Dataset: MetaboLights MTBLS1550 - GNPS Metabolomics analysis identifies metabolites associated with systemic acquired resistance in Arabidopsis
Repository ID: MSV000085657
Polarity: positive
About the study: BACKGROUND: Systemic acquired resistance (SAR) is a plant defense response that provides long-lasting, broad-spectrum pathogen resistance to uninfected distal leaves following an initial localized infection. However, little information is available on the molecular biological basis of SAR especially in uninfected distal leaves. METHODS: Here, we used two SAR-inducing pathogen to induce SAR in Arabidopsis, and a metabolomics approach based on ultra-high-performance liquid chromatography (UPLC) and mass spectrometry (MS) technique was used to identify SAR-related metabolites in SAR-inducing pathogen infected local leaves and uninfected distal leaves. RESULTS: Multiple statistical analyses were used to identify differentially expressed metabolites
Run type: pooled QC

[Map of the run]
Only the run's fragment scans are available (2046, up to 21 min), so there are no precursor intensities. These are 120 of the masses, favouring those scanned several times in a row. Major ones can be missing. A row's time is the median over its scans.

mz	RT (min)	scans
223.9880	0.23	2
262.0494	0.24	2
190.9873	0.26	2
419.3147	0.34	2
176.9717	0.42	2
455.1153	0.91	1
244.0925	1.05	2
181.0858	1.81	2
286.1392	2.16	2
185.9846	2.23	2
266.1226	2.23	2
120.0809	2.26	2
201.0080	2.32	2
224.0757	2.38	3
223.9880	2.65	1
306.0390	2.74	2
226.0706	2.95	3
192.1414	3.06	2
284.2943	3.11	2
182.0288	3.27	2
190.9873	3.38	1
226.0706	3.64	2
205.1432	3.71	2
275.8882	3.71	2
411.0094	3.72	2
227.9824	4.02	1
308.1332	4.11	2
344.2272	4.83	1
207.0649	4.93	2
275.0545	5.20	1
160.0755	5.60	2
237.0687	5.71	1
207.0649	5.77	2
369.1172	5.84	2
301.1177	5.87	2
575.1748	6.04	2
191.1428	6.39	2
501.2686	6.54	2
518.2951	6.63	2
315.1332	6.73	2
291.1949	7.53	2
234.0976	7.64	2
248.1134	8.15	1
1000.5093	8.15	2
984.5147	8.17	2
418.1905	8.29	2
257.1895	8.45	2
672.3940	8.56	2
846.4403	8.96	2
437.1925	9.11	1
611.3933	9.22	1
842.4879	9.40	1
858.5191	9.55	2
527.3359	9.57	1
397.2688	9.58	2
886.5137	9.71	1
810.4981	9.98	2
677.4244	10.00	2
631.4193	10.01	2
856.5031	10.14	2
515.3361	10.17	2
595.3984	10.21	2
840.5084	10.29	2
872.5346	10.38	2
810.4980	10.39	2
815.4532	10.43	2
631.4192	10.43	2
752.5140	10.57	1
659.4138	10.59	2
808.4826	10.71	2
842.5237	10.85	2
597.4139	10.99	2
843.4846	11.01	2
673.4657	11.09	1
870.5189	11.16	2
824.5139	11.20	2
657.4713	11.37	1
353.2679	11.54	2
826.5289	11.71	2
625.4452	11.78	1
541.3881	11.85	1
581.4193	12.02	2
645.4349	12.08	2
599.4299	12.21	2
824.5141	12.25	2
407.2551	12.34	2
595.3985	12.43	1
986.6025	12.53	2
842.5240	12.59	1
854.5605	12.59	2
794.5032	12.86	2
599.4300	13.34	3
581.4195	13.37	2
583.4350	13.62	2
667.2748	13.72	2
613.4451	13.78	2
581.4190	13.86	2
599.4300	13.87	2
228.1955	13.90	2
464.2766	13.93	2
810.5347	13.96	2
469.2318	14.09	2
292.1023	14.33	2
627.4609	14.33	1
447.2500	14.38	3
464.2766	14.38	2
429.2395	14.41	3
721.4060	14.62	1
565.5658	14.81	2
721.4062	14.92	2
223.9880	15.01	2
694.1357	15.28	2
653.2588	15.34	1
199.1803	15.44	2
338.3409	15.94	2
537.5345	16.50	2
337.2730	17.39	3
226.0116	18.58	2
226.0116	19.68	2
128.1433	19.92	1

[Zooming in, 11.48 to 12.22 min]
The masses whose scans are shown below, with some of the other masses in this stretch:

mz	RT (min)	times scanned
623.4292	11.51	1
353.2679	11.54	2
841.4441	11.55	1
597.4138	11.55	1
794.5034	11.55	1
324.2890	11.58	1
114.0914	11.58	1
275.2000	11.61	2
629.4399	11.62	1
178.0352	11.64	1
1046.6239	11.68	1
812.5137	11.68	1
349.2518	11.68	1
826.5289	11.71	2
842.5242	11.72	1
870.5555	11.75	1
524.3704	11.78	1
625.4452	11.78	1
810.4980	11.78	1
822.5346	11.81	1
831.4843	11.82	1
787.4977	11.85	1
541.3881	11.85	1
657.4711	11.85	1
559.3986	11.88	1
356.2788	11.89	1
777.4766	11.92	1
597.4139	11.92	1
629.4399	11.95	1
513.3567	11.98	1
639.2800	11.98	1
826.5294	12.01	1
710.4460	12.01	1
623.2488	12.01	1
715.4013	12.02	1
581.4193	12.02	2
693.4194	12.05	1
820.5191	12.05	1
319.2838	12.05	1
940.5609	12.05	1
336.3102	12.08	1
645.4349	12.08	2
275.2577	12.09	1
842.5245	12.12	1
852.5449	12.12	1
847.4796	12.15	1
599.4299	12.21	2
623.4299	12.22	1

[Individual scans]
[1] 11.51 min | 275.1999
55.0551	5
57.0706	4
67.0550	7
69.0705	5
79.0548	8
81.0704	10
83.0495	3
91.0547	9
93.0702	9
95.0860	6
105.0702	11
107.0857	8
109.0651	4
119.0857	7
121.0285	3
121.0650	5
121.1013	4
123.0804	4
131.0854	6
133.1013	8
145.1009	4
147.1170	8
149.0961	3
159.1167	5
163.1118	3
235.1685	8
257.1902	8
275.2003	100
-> The ion is C18H27O2+. Confidence 1.00. Class: Fatty Acyls. Possibly formed in the source.
Peaks:
  m/z 55.0551 C4H7+
  m/z 57.0706 C4H9+
  m/z 67.0550 C5H7+
  m/z 69.0705 C5H9+
  m/z 79.0548 C6H7+ loss of C12H20O2
  m/z 81.0704 C6H9+ loss of C12H18O2
  m/z 83.0495 C5H7O+ loss of C13H20O
  m/z 91.0547 C7H7+ loss of C11H20O2
  m/z 93.0702 C7H9+ loss of C11H18O2
  m/z 95.0860 C7H11+ loss of C11H16O2
  m/z 105.0702 C8H9+ loss of C10H18O2
  m/z 107.0857 C8H11+ loss of C10H16O2
  m/z 109.0651 C7H9O+ loss of C11H18O
  m/z 119.0857 C9H11+ loss of C9H16O2
  m/z 121.0285 C7H5O2+ loss of C11H22
  m/z 121.0650 C8H9O+ loss of C10H18O
  m/z 121.1013 C9H13+ loss of C9H14O2
  m/z 123.0804 C8H11O+ loss of C10H16O
  m/z 131.0854 C10H11+ loss of C8H16O2
  m/z 133.1013 C10H13+ loss of C8H14O2
  m/z 145.1009 C11H13+ loss of C7H14O2
  m/z 147.1170 C11H15+ loss of C7H12O2
  m/z 149.0961 C10H13O+ loss of C8H14O
  m/z 159.1167 C12H15+ loss of C6H12O2
  m/z 163.1118 C11H15O+ loss of C7H12O
  m/z 257.1902 C18H25O+ loss of H2O
  m/z 275.2003 C18H27O2+ (precursor)

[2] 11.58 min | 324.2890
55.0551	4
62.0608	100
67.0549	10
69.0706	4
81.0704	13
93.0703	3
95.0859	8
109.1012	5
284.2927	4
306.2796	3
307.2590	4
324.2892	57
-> Lipid NAE 18:2 (C20H37NO2, [M+H]+); chains and positions are not fixed. Confidence 0.99.
Peaks:
  m/z 55.0551 C4H7+
  m/z 62.0608 C2H8NO+
  m/z 67.0549 C5H7+
  m/z 69.0706 C5H9+
  m/z 81.0704 C6H9+
  m/z 95.0859 C7H11+
  m/z 109.1012 C8H13+
  m/z 324.2892 C20H38NO2+ (precursor)

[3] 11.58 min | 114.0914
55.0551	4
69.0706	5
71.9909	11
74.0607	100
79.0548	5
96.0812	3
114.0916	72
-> The ion is C6H12NO+. Confidence 0.99.
Peaks:
  m/z 55.0551 C4H7+ loss of C2H5NO
  m/z 69.0706 C5H9+ loss of CH3NO
  m/z 74.0607 C3H8NO+ loss of C3H4
  m/z 79.0548 C6H7+ loss of H2O + NH3
  m/z 114.0916 C6H12NO+ (precursor)

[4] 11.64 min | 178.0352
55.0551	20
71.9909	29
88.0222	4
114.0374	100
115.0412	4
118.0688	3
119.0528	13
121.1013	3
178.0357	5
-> [M+H]+ of sulforaphane (C6H11NOS2); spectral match. C[S+]([O-])CCCCN=C=S No standard was run, so an isomer is possible. Belongs to Organosulfur compounds > Sulfoxides.
Peaks:
  m/z 55.0551 C4H7+ loss of C2H5NOS2
  m/z 71.9909 C2H2NS+ loss of C4H10OS
  m/z 114.0374 C5H8NS+ (*CCCCN=C=S)
  m/z 118.0688 C5H12NS+ loss of COS
  m/z 119.0528 C5H11OS+ (*CCCC[S+](C)[O-])
  m/z 178.0357 C6H12NOS2+ (precursor)

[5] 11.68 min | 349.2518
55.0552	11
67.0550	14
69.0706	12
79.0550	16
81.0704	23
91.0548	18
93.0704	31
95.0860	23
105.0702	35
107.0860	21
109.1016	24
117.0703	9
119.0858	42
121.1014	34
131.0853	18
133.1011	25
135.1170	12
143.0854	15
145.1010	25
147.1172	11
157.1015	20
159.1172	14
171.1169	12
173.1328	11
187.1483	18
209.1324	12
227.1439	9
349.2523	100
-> The ion is C25H33O+. Confidence 0.91.
Possible structures (probability):
  CC(C=O)=CC=CC=C(C)C=CC=C(C)C=CC1C(C)=CC(O)CC1(C)C as [M+H-H2O]+ 0.09
  CC(C=O)=CC=CC=C(C)C=CC=C(C)C=CC1C(C)=CC=CC1(C)C as [M+H]+ (in silico) 0.04
  CC(C)=CC=CC(C)=CC=CC(C)=CC=CC=C(C)C=CC=C(C)C=O as [M+H]+ (in silico) 0.03
  not listed 0.84
Peaks:
  m/z 55.0552 C4H7+
  m/z 67.0550 C5H7+
  m/z 69.0706 C5H9+
  m/z 79.0550 C6H7+
  m/z 81.0704 C6H9+
  m/z 91.0548 C7H7+
  m/z 93.0704 C7H9+
  m/z 95.0860 C7H11+
  m/z 105.0702 C8H9+
  m/z 107.0860 C8H11+
  m/z 109.1016 C8H13+
  m/z 117.0703 C9H9+
  m/z 119.0858 C9H11+
  m/z 121.1014 C9H13+
  m/z 131.0853 C10H11+
  m/z 133.1011 C10H13+
  m/z 135.1170 C10H15+
  m/z 143.0854 C11H11+
  m/z 145.1010 C11H13+
  m/z 147.1172 C11H15+
  m/z 157.1015 C12H13+ loss of C13H20O
  m/z 159.1172 C12H15+ loss of C13H18O
  m/z 171.1169 C13H15+ loss of C12H18O
  m/z 173.1328 C13H17+ loss of C12H16O
  m/z 187.1483 C14H19+ loss of C11H14O
  m/z 209.1324 C16H17+ loss of C9H16O
  m/z 227.1439 C16H19O+ loss of C9H14
  m/z 349.2523 C25H33O+ (precursor)

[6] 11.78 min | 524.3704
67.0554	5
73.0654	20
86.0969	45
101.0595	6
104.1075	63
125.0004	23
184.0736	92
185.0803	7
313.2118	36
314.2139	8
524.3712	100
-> LPC 18:0, C26H54NO7P, [M+H]+; lysophosphatidylcholine by its class-specific fragments. Branching and the place of the chain on the backbone are not determined.
Peaks:
  m/z 73.0654 C4H9O+
  m/z 86.0969 C5H12N+
  m/z 101.0595 C5H9O2+
  m/z 104.1075 C5H14NO+
  m/z 125.0004 C2H6O4P+
  m/z 184.0736 C5H15NO4P+
  m/z 185.0803 C9H13O4+
  m/z 524.3712 C26H55NO7P+ (precursor)

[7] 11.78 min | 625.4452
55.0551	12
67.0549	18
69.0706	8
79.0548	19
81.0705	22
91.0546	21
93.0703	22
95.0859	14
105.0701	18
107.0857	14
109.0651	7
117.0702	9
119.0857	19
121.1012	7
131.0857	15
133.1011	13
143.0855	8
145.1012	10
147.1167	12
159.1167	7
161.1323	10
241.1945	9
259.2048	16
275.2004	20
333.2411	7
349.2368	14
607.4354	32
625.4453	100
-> Ion formula probably C39H61O6+. Confidence 0.81.
Peaks:
  m/z 55.0551 C4H7+
  m/z 67.0549 C5H7+
  m/z 69.0706 C5H9+
  m/z 79.0548 C6H7+
  m/z 81.0705 C6H9+
  m/z 91.0546 C7H7+
  m/z 93.0703 C7H9+
  m/z 95.0859 C7H11+
  m/z 105.0701 C8H9+
  m/z 107.0857 C8H11+
  m/z 109.0651 C7H9O+
  m/z 117.0702 C9H9+
  m/z 119.0857 C9H11+
  m/z 121.1012 C9H13+
  m/z 131.0857 C10H11+
  m/z 133.1011 C10H13+
  m/z 143.0855 C11H11+
  m/z 145.1012 C11H13+
  m/z 147.1167 C11H15+
  m/z 159.1167 C12H15+
  m/z 161.1323 C12H17+
  m/z 241.1945 C18H25+
  m/z 275.2004 C18H27O2+
  m/z 607.4354 C39H59O5+ loss of H2O
  m/z 625.4453 C39H61O6+ (precursor)

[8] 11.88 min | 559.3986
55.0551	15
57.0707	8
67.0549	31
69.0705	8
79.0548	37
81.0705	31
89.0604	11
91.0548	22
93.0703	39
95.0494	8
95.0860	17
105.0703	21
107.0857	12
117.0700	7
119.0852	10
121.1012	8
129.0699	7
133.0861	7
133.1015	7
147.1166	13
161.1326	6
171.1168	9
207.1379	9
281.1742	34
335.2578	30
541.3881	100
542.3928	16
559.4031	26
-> Ion formula probably C34H55O6+. Confidence 0.81.
Peaks:
  m/z 55.0551 C4H7+
  m/z 57.0707 C4H9+
  m/z 67.0549 C5H7+
  m/z 69.0705 C5H9+
  m/z 79.0548 C6H7+
  m/z 81.0705 C6H9+
  m/z 91.0548 C7H7+
  m/z 93.0703 C7H9+
  m/z 95.0494 C6H7O+
  m/z 95.0860 C7H11+
  m/z 105.0703 C8H9+
  m/z 107.0857 C8H11+
  m/z 117.0700 C9H9+
  m/z 119.0852 C9H11+
  m/z 121.1012 C9H13+
  m/z 129.0699 C10H9+
  m/z 133.1015 C10H13+
  m/z 147.1166 C11H15+
  m/z 161.1326 C12H17+
  m/z 171.1168 C13H15+
  m/z 207.1379 C13H19O2+
  m/z 335.2578 C21H35O3+
  m/z 541.3881 C34H53O5+ loss of H2O
  m/z 559.4031 C34H55O6+ (precursor)

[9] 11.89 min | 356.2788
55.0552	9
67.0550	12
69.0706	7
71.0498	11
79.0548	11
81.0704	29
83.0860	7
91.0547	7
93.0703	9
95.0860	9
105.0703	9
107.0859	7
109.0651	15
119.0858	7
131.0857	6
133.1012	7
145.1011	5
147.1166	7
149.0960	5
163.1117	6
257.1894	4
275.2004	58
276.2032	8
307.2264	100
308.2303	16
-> Likely formula C20H34O4 ([M+NH4]+, ion C20H38NO4+). Confidence 0.90.
Peaks:
  m/z 55.0552 C4H7+
  m/z 67.0550 C5H7+
  m/z 69.0706 C5H9+
  m/z 71.0498 C4H7O+
  m/z 79.0548 C6H7+
  m/z 81.0704 C6H9+
  m/z 83.0860 C6H11+
  m/z 91.0547 C7H7+
  m/z 93.0703 C7H9+
  m/z 95.0860 C7H11+
  m/z 105.0703 C8H9+
  m/z 107.0859 C8H11+
  m/z 109.0651 C7H9O+
  m/z 119.0858 C9H11+
  m/z 131.0857 C10H11+
  m/z 133.1012 C10H13+
  m/z 145.1011 C11H13+
  m/z 147.1166 C11H15+
  m/z 149.0960 C10H13O+
  m/z 163.1117 C11H15O+
  m/z 275.2004 C18H27O2+
  m/z 307.2264 C19H31O3+

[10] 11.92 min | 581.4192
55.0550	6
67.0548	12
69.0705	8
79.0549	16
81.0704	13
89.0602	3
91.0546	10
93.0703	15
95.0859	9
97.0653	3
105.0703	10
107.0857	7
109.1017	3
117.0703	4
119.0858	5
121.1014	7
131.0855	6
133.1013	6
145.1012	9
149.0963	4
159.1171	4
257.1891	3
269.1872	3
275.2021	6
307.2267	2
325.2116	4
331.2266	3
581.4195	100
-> The ion is best explained as C37H57O5+.
Peaks:
  m/z 55.0550 C4H7+
  m/z 67.0548 C5H7+
  m/z 69.0705 C5H9+
  m/z 79.0549 C6H7+
  m/z 81.0704 C6H9+
  m/z 91.0546 C7H7+
  m/z 93.0703 C7H9+
  m/z 95.0859 C7H11+
  m/z 97.0653 C6H9O+
  m/z 105.0703 C8H9+
  m/z 107.0857 C8H11+
  m/z 109.1017 C8H13+
  m/z 117.0703 C9H9+
  m/z 119.0858 C9H11+
  m/z 121.1014 C9H13+
  m/z 131.0855 C10H11+
  m/z 133.1013 C10H13+
  m/z 145.1012 C11H13+
  m/z 149.0963 C10H13O+
  m/z 159.1171 C12H15+
  m/z 307.2267 C19H31O3+
  m/z 331.2266 C21H31O3+
  m/z 581.4195 C37H57O5+ (precursor)

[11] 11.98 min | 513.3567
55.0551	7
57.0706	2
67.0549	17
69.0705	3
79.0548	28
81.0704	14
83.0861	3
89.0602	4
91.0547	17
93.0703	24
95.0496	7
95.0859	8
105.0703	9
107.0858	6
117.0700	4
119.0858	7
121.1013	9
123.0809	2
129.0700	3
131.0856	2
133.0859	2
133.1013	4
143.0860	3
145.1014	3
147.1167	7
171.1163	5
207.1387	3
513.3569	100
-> The ion is C32H49O5+. Confidence 0.99.
Peaks:
  m/z 55.0551 C4H7+
  m/z 57.0706 C4H9+
  m/z 67.0549 C5H7+
  m/z 69.0705 C5H9+
  m/z 79.0548 C6H7+
  m/z 81.0704 C6H9+
  m/z 83.0861 C6H11+
  m/z 91.0547 C7H7+
  m/z 93.0703 C7H9+
  m/z 95.0496 C6H7O+
  m/z 95.0859 C7H11+
  m/z 105.0703 C8H9+
  m/z 107.0858 C8H11+
  m/z 117.0700 C9H9+
  m/z 119.0858 C9H11+
  m/z 121.1013 C9H13+
  m/z 123.0809 C8H11O+
  m/z 129.0700 C10H9+
  m/z 131.0856 C10H11+
  m/z 133.1013 C10H13+
  m/z 143.0860 C11H11+
  m/z 145.1014 C11H13+
  m/z 147.1167 C11H15+
  m/z 171.1163 C13H15+
  m/z 207.1387 C13H19O2+
  m/z 513.3569 C32H49O5+ (precursor)

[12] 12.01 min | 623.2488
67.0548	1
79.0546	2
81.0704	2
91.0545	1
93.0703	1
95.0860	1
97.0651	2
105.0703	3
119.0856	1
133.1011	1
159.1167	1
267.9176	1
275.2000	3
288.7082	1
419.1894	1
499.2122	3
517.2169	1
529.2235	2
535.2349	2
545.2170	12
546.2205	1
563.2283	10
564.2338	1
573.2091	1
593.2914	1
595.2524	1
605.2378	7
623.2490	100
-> Formula only (level 4): C28H31FN10O6, [M+H]+.
Peaks:
  m/z 67.0548 C5H7+
  m/z 81.0704 C6H9+
  m/z 91.0545 C7H7+
  m/z 95.0860 C7H11+
  m/z 97.0651 C6H9O+
  m/z 119.0856 C9H11+
  m/z 133.1011 C10H13+
  m/z 159.1167 C12H15+
  m/z 529.2235 C26H26FN10O2+ loss of C2H6O4
  m/z 563.2283 C26H28FN10O4+ loss of C2H4O2
  m/z 573.2091 C27H27N9O6+•
  m/z 605.2378 C28H30FN10O5+ loss of H2O
  m/z 623.2490 C28H32FN10O6+ (precursor)

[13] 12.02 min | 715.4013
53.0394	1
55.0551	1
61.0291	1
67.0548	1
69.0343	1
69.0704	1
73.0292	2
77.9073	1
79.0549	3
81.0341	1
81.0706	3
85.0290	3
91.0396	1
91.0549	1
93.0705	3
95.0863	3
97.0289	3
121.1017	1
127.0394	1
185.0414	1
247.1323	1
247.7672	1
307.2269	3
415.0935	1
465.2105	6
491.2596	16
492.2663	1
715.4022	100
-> Likely formula C38H60O11 ([M+Na]+, ion C38H60NaO11+). Confidence 0.86.
Peaks:
  m/z 53.0394 C4H5+
  m/z 55.0551 C4H7+
  m/z 61.0291 C2H5O2+
  m/z 67.0548 C5H7+
  m/z 69.0343 C4H5O+
  m/z 69.0704 C5H9+
  m/z 73.0292 C3H5O2+
  m/z 79.0549 C6H7+
  m/z 81.0341 C5H5O+
  m/z 81.0706 C6H9+
  m/z 85.0290 C4H5O2+
  m/z 91.0396 C3H7O3+
  m/z 91.0549 C7H7+
  m/z 93.0705 C7H9+
  m/z 95.0863 C7H11+
  m/z 97.0289 C5H5O2+
  m/z 121.1017 C9H13+
  m/z 127.0394 C6H7O3+
  m/z 185.0414 C6H10NaO5+
  m/z 307.2269 C19H31O3+
  m/z 465.2105 C22H34NaO9+
  m/z 715.4022 C38H60NaO11+ (precursor)

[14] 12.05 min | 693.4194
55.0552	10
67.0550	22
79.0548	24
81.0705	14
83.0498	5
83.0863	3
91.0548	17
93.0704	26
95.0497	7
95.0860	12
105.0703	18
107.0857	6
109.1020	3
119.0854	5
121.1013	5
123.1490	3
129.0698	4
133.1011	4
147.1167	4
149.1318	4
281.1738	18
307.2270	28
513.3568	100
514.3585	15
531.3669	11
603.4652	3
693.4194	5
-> Elutes with scan 13, and together they fit one molecule, C38H60O11, as [M+Na]+ there and [M+H]+ here. The ion is then C38H61O11+.
Peaks:
  m/z 55.0552 C4H7+
  m/z 67.0550 C5H7+
  m/z 79.0548 C6H7+
  m/z 81.0705 C6H9+
  m/z 83.0498 C5H7O+
  m/z 91.0548 C7H7+
  m/z 93.0704 C7H9+
  m/z 95.0497 C6H7O+
  m/z 95.0860 C7H11+
  m/z 105.0703 C8H9+
  m/z 107.0857 C8H11+
  m/z 119.0854 C9H11+
  m/z 121.1013 C9H13+
  m/z 147.1167 C11H15+
  m/z 307.2270 C19H31O3+
  m/z 513.3568 C32H49O5+ loss of C6H12O6
  m/z 693.4194 C38H61O11+ (precursor)

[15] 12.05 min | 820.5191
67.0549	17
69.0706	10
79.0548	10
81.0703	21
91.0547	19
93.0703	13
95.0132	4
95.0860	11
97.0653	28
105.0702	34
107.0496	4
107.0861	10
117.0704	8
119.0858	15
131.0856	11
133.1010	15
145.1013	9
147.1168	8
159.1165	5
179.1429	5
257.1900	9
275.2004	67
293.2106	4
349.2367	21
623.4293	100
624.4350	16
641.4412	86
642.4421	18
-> The ion is C45H74NO12+. Confidence 0.93.
Peaks:
  m/z 67.0549 C5H7+
  m/z 69.0706 C5H9+
  m/z 79.0548 C6H7+
  m/z 81.0703 C6H9+
  m/z 91.0547 C7H7+
  m/z 93.0703 C7H9+
  m/z 95.0132 C5H3O2+
  m/z 95.0860 C7H11+
  m/z 97.0653 C6H9O+
  m/z 105.0702 C8H9+
  m/z 107.0496 C7H7O+
  m/z 107.0861 C8H11+
  m/z 117.0704 C9H9+
  m/z 119.0858 C9H11+
  m/z 131.0856 C10H11+
  m/z 133.1010 C10H13+
  m/z 145.1013 C11H13+
  m/z 147.1168 C11H15+
  m/z 159.1165 C12H15+
  m/z 179.1429 C12H19O+
  m/z 257.1900 C18H25O+
  m/z 275.2004 C18H27O2+
  m/z 641.4412 C39H61O7+ loss of C6H13NO5

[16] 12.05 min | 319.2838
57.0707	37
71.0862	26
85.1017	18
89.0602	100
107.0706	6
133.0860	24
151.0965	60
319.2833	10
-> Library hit: Triethylene Glycol Monododecyl Ether; C18H38O4; [M+H]+; CCCCCCCCCCCCOCCOCCOCCO. Chain isomers are possible.
Peaks:
  m/z 57.0707 C4H9+
  m/z 71.0862 C5H11+
  m/z 85.1017 C6H13+
  m/z 107.0706 C4H11O3+
  m/z 151.0965 C6H15O4+ loss of C12H24
  m/z 319.2833 C18H39O4+ (precursor)

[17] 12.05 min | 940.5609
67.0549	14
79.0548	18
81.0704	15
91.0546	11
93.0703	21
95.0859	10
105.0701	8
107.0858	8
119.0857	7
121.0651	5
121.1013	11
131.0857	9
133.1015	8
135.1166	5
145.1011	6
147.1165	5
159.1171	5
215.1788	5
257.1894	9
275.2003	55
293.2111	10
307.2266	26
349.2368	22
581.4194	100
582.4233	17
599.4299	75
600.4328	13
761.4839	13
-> Likely formula C49H78O16 ([M+NH4]+, ion C49H82NO16+). Confidence 0.85.
Peaks:
  m/z 67.0549 C5H7+
  m/z 79.0548 C6H7+
  m/z 81.0704 C6H9+
  m/z 91.0546 C7H7+
  m/z 93.0703 C7H9+
  m/z 95.0859 C7H11+
  m/z 105.0701 C8H9+
  m/z 107.0858 C8H11+
  m/z 119.0857 C9H11+
  m/z 121.0651 C8H9O+
  m/z 121.1013 C9H13+
  m/z 131.0857 C10H11+
  m/z 133.1015 C10H13+
  m/z 135.1166 C10H15+
  m/z 145.1011 C11H13+
  m/z 147.1165 C11H15+
  m/z 159.1171 C12H15+
  m/z 215.1788 C16H23+
  m/z 275.2003 C18H27O2+
  m/z 293.2111 C18H29O3+
  m/z 307.2266 C19H31O3+
  m/z 349.2368 C21H33O4+
  m/z 581.4194 C37H57O5+
  m/z 599.4299 C37H59O6+
  m/z 761.4839 C43H69O11+ loss of C6H13NO5

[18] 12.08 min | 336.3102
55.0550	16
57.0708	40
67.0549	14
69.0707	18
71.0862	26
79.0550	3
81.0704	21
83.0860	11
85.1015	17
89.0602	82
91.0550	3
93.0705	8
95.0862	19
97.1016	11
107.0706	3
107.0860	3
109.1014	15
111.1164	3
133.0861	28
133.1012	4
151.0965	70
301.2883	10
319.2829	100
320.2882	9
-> Appears at about the same time as scan 16, and together they fit one molecule, C18H38O4, as [M+H]+ there and [M+NH4]+ here. That would make the ion C18H42NO4+.
Peaks:
  m/z 55.0550 C4H7+
  m/z 57.0708 C4H9+
  m/z 67.0549 C5H7+
  m/z 69.0707 C5H9+
  m/z 71.0862 C5H11+
  m/z 81.0704 C6H9+
  m/z 83.0860 C6H11+
  m/z 85.1015 C6H13+
  m/z 93.0705 C7H9+
  m/z 95.0862 C7H11+
  m/z 97.1016 C7H13+
  m/z 109.1014 C8H13+
  m/z 151.0965 C6H15O4+ loss of C12H27N

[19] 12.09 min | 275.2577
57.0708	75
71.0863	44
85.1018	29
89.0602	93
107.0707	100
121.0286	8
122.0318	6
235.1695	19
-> Likely 2-(2-dodecoxyethoxy)ethanol, CCCCCCCCCCCCOCCOCCO or a close isomer (C16H34O3, [M+H]+). Confidence 0.76. Class: Organooxygen compounds.
Peaks:
  m/z 57.0708 C4H9+
  m/z 71.0863 C5H11+
  m/z 85.1018 C6H13+ loss of C10H22O3
  m/z 107.0707 C4H11O3+ loss of C12H24

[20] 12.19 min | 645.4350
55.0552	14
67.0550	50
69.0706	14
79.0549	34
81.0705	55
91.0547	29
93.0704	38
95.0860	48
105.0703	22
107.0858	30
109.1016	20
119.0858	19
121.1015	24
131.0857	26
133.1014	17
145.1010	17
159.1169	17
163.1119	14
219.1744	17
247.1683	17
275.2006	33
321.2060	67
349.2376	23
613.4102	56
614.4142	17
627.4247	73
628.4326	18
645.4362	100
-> Ion formula probably C38H61O8+. Confidence 0.78.
Peaks:
  m/z 55.0552 C4H7+
  m/z 67.0550 C5H7+
  m/z 69.0706 C5H9+
  m/z 79.0549 C6H7+
  m/z 81.0705 C6H9+
  m/z 91.0547 C7H7+
  m/z 93.0704 C7H9+
  m/z 95.0860 C7H11+
  m/z 105.0703 C8H9+
  m/z 107.0858 C8H11+
  m/z 109.1016 C8H13+
  m/z 119.0858 C9H11+
  m/z 121.1015 C9H13+
  m/z 131.0857 C10H11+
  m/z 133.1014 C10H13+
  m/z 145.1010 C11H13+
  m/z 159.1169 C12H15+
  m/z 163.1119 C11H15O+
  m/z 219.1744 C15H23O+
  m/z 275.2006 C18H27O2+
  m/z 321.2060 C19H29O4+
  m/z 349.2376 C21H33O4+
  m/z 613.4102 C37H57O7+ loss of CH4O
  m/z 627.4247 C38H59O7+ loss of H2O
  m/z 628.4326 C38H60O7+•
  m/z 645.4362 C38H61O8+ (precursor)

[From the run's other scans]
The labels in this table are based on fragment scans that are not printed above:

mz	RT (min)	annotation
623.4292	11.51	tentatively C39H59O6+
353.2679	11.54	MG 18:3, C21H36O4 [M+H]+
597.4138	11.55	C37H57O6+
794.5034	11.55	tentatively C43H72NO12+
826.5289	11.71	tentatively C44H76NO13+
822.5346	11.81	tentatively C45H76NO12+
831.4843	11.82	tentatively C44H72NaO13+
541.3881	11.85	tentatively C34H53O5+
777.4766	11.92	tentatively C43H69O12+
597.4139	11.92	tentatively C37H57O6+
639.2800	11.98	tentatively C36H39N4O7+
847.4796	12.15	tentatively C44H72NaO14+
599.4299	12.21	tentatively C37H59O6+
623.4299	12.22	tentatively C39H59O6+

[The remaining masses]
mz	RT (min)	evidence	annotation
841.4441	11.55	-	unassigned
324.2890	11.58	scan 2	NAE 18:2, C20H37NO2 [M+H]+
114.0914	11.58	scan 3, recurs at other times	C6H12NO+ (perhaps background, or a peak's tail)
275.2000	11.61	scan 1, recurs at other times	C18H27O2+ (perhaps background, or a peak's tail)
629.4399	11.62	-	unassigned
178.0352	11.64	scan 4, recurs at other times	putatively sulforaphane, C6H11NOS2 [M+H]+ (perhaps background, or a peak's tail)
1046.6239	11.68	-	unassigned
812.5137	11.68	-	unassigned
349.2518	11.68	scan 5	C25H33O+
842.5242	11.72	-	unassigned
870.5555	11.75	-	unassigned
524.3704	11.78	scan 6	LPC 18:0, C26H54NO7P [M+H]+
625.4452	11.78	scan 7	tentatively C39H61O6+
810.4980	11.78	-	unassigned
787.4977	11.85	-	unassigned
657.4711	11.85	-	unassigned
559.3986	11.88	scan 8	tentatively C34H55O6+
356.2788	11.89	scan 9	probably C20H34O4 [M+NH4]+
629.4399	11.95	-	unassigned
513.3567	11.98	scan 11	C32H49O5+
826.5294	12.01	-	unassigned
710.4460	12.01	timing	probably [M+NH4]+ of the molecule that gives 715.4013 (C38H60O11)
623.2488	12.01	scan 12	probably C28H31FN10O6 [M+H]+
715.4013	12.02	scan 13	probably C38H60O11 [M+Na]+
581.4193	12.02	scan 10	C37H57O5+
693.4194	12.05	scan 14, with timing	probably [M+H]+ of the molecule that gives 715.4013 (C38H60O11)
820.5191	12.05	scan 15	C45H74NO12+
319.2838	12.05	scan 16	putatively Triethylene Glycol Monododecyl Ether or an isomer, C18H38O4 [M+H]+, usually a lab contaminant
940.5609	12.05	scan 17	probably C49H78O16 [M+NH4]+
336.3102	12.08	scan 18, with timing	probably [M+NH4]+ of the molecule that gives 319.2838 (putatively Triethylene Glycol Monododecyl Ether or an isomer), usually a lab contaminant
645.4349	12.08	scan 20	tentatively C38H61O8+
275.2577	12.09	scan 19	likely 2-(2-dodecoxyethoxy)ethanol or an isomer, C16H34O3 [M+H]+, usually a lab contaminant
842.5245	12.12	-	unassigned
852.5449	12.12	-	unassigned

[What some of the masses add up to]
- At 12.02 min, 3 masses probably come from one molecule, C38H60O11: 715.4013 [M+Na]+, 693.4194 [M+H]+ and 710.4460 [M+NH4]+.
- At 12.05 min, 2 masses probably come from one molecule, putatively Triethylene Glycol Monododecyl Ether or an isomer (C18H38O4), usually a lab contaminant: 319.2838 [M+H]+ and 336.3102 [M+NH4]+.